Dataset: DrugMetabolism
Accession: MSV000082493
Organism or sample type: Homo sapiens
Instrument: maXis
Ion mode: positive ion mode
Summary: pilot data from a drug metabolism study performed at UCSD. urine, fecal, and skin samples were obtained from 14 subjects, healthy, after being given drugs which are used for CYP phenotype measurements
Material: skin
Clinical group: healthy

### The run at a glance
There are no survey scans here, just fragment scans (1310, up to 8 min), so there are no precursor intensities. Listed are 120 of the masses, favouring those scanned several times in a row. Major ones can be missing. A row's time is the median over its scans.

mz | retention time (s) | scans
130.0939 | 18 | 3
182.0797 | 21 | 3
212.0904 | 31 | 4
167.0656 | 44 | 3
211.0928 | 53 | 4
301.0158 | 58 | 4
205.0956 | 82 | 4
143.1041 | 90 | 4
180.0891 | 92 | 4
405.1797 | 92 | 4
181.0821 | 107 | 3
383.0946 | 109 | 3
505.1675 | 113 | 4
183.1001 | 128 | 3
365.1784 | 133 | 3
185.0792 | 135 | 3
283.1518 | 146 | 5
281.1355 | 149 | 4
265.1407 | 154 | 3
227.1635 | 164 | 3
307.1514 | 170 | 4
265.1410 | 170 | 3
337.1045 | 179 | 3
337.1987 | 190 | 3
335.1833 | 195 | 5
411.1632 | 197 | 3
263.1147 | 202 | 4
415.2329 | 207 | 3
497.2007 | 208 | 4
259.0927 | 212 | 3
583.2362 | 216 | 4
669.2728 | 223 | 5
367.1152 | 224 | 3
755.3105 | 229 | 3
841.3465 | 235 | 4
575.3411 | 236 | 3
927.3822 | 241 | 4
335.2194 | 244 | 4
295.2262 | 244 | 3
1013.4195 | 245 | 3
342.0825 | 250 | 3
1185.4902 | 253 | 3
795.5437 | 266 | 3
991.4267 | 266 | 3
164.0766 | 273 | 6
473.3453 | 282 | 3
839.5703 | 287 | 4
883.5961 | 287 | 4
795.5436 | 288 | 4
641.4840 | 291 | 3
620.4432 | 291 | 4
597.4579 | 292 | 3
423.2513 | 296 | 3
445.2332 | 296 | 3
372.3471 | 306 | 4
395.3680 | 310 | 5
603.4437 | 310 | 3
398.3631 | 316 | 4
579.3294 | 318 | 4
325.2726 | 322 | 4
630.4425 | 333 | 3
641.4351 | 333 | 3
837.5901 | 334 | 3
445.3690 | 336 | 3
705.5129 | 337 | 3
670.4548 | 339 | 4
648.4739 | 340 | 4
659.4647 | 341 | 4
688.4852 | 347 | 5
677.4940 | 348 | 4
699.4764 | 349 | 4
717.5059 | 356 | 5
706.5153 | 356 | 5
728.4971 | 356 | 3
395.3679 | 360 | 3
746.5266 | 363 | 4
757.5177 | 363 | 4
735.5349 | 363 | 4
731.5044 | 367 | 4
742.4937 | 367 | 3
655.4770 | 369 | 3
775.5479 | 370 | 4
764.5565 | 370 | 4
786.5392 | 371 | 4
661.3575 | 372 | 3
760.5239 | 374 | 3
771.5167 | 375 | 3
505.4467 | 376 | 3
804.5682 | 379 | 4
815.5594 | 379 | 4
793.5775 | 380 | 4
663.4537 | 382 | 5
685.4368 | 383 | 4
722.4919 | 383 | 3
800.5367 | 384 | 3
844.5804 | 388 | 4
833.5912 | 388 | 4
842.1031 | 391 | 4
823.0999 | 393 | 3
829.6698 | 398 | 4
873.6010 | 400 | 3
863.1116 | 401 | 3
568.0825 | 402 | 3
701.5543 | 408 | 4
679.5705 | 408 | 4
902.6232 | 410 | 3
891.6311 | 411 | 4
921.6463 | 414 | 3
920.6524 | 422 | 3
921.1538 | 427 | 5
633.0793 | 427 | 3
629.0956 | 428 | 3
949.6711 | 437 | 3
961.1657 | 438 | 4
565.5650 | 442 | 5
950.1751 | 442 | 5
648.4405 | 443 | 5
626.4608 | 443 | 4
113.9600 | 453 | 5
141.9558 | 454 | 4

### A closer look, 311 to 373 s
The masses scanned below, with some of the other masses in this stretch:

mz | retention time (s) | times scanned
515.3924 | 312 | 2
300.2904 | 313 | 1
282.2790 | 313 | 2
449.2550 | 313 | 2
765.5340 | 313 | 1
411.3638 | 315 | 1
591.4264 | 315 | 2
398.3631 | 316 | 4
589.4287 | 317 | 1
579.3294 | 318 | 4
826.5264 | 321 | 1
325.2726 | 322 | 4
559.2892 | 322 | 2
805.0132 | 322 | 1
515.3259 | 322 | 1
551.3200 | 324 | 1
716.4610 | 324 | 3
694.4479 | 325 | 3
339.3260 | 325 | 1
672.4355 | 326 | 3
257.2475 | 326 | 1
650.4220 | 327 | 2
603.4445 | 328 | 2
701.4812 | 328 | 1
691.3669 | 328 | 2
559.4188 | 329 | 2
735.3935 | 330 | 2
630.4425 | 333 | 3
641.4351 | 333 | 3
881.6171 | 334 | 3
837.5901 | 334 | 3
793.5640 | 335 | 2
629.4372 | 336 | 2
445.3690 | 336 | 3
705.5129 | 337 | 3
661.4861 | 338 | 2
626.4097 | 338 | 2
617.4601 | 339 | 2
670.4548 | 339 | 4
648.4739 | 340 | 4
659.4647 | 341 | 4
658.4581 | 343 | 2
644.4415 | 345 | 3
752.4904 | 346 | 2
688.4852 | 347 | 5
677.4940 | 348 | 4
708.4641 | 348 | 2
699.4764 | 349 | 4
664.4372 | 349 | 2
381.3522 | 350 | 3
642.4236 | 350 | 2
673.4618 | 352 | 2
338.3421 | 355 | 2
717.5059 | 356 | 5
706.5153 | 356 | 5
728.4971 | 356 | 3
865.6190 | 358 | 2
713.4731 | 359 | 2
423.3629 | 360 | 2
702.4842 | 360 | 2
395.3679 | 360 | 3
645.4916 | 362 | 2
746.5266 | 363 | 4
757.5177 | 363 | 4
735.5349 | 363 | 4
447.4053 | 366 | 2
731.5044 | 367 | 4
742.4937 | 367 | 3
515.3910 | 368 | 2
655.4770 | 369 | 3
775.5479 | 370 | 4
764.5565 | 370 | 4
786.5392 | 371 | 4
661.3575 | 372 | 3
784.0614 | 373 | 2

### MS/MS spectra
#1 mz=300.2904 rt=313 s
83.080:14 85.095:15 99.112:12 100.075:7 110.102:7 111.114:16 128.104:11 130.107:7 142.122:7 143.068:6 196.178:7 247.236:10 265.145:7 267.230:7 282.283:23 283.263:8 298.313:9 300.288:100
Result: Ion formula probably C18H38NO2+.

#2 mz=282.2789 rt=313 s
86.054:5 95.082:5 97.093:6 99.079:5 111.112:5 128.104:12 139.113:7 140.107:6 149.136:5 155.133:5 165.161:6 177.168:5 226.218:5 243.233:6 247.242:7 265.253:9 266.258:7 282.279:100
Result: Ion formula probably C18H36NO+.

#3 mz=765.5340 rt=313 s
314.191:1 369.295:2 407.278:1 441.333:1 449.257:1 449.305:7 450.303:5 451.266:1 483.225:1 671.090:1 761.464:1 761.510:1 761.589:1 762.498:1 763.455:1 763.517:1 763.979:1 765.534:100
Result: Ion formula probably C42H79NaO8P+. This ion alone may not settle the call.

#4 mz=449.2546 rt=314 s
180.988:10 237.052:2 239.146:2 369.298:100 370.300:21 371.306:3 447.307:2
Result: Likely 2-[2-(2-tetradecoxyethoxy)ethoxy]ethyl hydrogen sulfate, CCCCCCCCCCCCCCOCCOCCOCCOS(=O)(=O)O or a close isomer (C20H42O7S, [M+Na]+). Estimated probability 0.77.
Peak assignments:
- 369.298 = C20H42NaO4+ (SO3 lost)

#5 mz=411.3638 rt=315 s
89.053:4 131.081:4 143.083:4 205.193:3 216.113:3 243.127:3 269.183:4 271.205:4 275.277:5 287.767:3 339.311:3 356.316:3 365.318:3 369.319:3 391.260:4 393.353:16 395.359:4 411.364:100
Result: Ion formula probably C29H47O+. A better scan would help confirm this.

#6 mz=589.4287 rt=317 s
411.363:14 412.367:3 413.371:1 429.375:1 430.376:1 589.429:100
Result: Ion formula probably C30H62NaO9+. This ion alone may not settle the call.

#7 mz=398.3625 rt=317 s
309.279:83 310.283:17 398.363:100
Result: [M]+ of C24H48NO3; a weak lead is CCCCCCCCC=CCCCCCCCC(=O)OCC[N+](C)(C)CCO or something close to it. Estimated probability 0.58. Likely class: Fatty Acyls.
Peak assignments:
- 398.363 = precursor
- 309.279 = C20H37O2+ (C4H11NO lost)

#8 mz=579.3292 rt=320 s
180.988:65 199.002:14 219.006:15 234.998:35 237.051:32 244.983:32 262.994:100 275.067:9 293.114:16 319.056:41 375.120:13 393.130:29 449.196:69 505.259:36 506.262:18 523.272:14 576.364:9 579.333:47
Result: Ion formula probably C28H52O10P+. Estimated probability 0.67.
Peak assignments:
- 579.333 = precursor
- 505.259 = C24H42O9P+ (C4H10O lost)
- 449.196 = C20H34O9P+
- 393.130 = C16H26O9P+
- 244.983 = C8H6O7P+
- 234.998 = C7H8O7P+
- 180.988 = C4H6O6P+

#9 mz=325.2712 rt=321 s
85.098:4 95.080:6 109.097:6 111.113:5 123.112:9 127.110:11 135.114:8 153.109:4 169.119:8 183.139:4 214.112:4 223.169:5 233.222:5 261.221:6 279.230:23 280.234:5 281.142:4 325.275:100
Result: Ion formula probably C20H37O3+.

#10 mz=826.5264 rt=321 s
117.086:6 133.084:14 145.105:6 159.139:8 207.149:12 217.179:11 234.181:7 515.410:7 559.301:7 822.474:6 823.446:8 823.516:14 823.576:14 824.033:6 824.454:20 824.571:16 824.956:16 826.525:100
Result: Ion formula probably C46H78NNaO8P+. This ion alone may not settle the call.

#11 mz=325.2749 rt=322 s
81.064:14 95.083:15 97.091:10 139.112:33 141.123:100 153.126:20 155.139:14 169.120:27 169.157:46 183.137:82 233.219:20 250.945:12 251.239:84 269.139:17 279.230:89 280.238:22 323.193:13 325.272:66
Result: Ion formula C20H37O3+; adduct and structure open. Estimated probability 0.94.
Peak assignments:
- 325.272 = precursor
- 279.230 = C18H31O2+ (C2H6O lost)
- 183.137 = C11H19O2+
- 169.157 = C11H21O+
- 169.120 = C10H17O2+
- 153.126 = C10H17O+
- 139.112 = C9H15O+

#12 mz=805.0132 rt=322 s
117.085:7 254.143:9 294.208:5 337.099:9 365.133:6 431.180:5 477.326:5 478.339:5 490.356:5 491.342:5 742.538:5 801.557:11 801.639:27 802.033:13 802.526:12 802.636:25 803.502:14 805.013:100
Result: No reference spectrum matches. No confident formula.

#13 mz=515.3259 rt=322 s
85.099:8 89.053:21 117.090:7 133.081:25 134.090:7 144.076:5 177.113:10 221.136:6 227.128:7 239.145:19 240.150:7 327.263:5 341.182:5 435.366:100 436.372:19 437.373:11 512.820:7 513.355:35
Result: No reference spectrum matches. No confident formula. Precursor loses SO3 to 435.366. Low-mass fragments fit 85.099 C6H13+.

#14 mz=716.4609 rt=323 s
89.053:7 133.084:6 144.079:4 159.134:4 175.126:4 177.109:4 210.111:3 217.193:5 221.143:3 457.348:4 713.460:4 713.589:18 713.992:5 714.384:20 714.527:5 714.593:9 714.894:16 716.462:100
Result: Ion formula probably C34H70NO12S+. A better scan would help confirm this.

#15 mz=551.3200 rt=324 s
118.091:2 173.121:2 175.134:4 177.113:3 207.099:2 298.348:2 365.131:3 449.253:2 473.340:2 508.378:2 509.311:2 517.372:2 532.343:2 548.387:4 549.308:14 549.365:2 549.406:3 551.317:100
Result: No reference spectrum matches. No confident formula. Precursor loses C2H2O to 509.311.

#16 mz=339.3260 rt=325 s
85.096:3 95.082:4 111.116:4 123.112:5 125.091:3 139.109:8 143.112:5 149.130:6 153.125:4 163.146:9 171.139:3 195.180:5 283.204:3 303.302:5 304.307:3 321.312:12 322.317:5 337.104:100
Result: Ion formula probably C22H43O2+. Much of the strong signal is not assigned to this ion.

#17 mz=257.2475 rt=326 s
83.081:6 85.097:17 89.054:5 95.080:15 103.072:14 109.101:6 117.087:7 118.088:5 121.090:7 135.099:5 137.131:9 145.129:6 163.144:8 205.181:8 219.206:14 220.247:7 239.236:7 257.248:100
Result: Ion formula C16H33O2+; adduct and structure open.

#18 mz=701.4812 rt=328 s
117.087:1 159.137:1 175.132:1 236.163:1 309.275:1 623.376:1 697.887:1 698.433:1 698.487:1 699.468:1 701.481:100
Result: Ion formula probably C36H70NaO11+. A better scan would help confirm this.

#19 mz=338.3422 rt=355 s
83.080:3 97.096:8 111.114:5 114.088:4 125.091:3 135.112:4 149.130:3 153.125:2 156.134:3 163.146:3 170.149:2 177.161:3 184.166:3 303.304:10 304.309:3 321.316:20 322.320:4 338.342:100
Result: Ion formula C22H44NO+; adduct and structure open. A better scan would help confirm this.

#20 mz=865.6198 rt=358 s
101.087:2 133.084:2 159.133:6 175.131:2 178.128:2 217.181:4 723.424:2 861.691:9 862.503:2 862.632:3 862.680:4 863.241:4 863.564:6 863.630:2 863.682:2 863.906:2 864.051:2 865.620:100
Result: Ion formula probably C44H90NaO14+. This ion alone may not settle the call.

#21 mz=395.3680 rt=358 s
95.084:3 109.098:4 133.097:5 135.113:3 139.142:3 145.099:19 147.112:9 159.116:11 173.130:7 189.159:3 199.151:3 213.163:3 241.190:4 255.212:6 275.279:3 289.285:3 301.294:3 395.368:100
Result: Ion formula probably C29H47+.

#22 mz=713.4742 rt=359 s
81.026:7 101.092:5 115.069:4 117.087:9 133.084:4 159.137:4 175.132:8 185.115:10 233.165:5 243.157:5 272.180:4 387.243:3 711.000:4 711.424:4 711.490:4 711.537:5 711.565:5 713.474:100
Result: Ion formula probably C37H71NaO9P+. This ion alone may not settle the call.

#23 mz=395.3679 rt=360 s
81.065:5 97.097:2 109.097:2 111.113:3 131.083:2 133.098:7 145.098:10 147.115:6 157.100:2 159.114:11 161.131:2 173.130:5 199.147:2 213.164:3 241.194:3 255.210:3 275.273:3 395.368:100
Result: Ion formula probably C29H47+. A better scan would help confirm this.

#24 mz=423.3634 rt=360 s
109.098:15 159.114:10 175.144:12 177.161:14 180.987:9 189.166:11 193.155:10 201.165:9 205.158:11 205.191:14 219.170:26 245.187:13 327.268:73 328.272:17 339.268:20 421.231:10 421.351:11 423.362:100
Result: C30H47O+; most likely C30H46O as [M+H]+. No structure assigned.

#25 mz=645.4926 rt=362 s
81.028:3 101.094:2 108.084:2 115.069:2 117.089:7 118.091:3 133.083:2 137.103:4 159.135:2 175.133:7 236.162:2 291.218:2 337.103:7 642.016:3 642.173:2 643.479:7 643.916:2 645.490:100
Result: Ion formula probably C34H70NaO9+. This ion alone may not settle the call.

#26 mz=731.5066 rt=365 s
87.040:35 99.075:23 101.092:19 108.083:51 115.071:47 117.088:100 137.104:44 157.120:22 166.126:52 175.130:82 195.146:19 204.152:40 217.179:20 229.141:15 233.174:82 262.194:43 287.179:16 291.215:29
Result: Ion formula probably C41H73NaO7P+. This ion alone may not settle the call.

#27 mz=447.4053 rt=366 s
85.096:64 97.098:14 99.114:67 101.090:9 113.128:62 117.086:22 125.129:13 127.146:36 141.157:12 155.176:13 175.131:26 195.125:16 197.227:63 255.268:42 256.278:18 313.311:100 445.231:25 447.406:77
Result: Ion formula probably C26H55O5+. A better scan would help confirm this.

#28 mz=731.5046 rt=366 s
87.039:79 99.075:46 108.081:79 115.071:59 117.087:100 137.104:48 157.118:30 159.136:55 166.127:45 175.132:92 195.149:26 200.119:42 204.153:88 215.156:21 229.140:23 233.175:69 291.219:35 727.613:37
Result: Ion formula probably C41H73NaO7P+. This ion alone may not settle the call.

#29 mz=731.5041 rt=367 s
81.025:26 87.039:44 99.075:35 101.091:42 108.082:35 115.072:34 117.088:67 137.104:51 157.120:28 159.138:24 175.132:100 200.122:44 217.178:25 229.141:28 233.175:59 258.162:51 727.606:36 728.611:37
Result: Ion formula probably C41H73NaO7P+. This ion alone may not settle the call. Much of the strong signal is not assigned to this ion.

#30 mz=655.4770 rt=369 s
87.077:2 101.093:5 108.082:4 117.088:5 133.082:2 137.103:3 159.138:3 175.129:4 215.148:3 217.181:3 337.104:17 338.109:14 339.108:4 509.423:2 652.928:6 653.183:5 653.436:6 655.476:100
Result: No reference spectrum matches. No confident formula. Low-mass fragments fit 108.082 C7H10N+.

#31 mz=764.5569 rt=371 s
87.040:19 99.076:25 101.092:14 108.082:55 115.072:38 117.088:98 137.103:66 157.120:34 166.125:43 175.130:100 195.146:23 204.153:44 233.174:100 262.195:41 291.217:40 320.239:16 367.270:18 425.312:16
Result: Ion formula probably C42H79NNaO9+. This ion alone may not settle the call.

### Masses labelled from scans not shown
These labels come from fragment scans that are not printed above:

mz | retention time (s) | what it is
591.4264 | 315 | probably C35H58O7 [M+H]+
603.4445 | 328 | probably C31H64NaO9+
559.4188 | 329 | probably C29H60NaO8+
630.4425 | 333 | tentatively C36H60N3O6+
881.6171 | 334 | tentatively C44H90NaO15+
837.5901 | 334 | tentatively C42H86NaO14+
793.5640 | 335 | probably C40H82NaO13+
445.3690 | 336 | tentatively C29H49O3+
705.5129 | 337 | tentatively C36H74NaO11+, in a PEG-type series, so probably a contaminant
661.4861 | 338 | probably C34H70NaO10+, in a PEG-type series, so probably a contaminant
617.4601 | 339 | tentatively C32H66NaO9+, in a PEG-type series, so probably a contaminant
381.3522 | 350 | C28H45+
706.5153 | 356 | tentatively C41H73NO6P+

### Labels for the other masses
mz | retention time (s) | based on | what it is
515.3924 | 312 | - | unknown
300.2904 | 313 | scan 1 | tentatively C18H38NO2+
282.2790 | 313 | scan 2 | tentatively C18H36NO+
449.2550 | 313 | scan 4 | likely 2-[2-(2-tetradecoxyethoxy)ethoxy]ethyl hydrogen sulfate or an isomer, C20H42O7S [M+Na]+, usually a lab contaminant
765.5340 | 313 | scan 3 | tentatively C42H79NaO8P+
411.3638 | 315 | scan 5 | tentatively C29H47O+
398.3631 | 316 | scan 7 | tentatively CCCCCCCCC=CCCCCCCCC(=O)OCC[N+](C)(C)CCO or an isomer, C24H48NO3 [M]+, usually a lab contaminant
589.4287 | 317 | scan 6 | tentatively C30H62NaO9+
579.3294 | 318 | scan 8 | tentatively C28H52O10P+
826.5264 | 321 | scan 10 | tentatively C46H78NNaO8P+, in a PEG-type series, so probably a contaminant
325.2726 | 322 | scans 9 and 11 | tentatively C20H37O3+
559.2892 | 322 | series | probably a PEG-type polymer or detergent, one of a series 44.026 Da apart in neutral mass
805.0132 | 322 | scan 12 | unknown
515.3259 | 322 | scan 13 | unknown
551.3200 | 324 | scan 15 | unknown
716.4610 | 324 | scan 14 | tentatively C34H70NO12S+, in a PEG-type series, so probably a contaminant
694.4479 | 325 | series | probably a PEG-type polymer or detergent, one of a series 44.026 Da apart in neutral mass
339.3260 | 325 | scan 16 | tentatively C22H43O2+ (the spectrum may be mixed)
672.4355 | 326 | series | probably a PEG-type polymer or detergent, one of a series 44.026 Da apart in neutral mass
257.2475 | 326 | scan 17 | probably C16H33O2+
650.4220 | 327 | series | probably a PEG-type polymer or detergent, one of a series 44.026 Da apart in neutral mass
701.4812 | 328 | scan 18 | tentatively C36H70NaO11+
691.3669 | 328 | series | probably a PEG-type polymer or detergent, one of a series 44.026 Da apart in neutral mass
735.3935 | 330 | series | probably a PEG-type polymer or detergent, one of a series 44.026 Da apart in neutral mass
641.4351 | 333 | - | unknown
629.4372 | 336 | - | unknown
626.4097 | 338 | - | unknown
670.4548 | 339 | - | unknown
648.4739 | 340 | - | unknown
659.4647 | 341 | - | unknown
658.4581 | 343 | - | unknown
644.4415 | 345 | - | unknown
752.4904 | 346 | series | probably a PEG-type polymer or detergent, one of a series 44.026 Da apart in neutral mass
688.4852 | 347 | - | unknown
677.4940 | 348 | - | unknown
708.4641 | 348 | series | probably a PEG-type polymer or detergent, one of a series 44.026 Da apart in neutral mass
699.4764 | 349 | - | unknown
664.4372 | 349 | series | probably a PEG-type polymer or detergent, one of a series 44.026 Da apart in neutral mass
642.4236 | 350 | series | probably a PEG-type polymer or detergent, one of a series 44.026 Da apart in neutral mass
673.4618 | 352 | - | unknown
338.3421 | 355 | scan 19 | probably C22H44NO+
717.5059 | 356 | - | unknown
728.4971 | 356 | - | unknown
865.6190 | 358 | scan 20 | tentatively C44H90NaO14+
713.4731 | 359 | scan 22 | tentatively C37H71NaO9P+
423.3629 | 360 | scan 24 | probably C30H46O [M+H]+
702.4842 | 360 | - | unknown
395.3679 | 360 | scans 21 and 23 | tentatively C29H47+
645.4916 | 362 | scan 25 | tentatively C34H70NaO9+
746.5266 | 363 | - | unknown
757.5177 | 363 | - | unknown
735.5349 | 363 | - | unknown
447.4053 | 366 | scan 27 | tentatively C26H55O5+
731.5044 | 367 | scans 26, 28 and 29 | tentatively C41H73NaO7P+
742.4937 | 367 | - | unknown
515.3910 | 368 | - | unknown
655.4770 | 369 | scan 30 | unknown
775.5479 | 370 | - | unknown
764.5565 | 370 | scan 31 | tentatively C42H79NNaO9+
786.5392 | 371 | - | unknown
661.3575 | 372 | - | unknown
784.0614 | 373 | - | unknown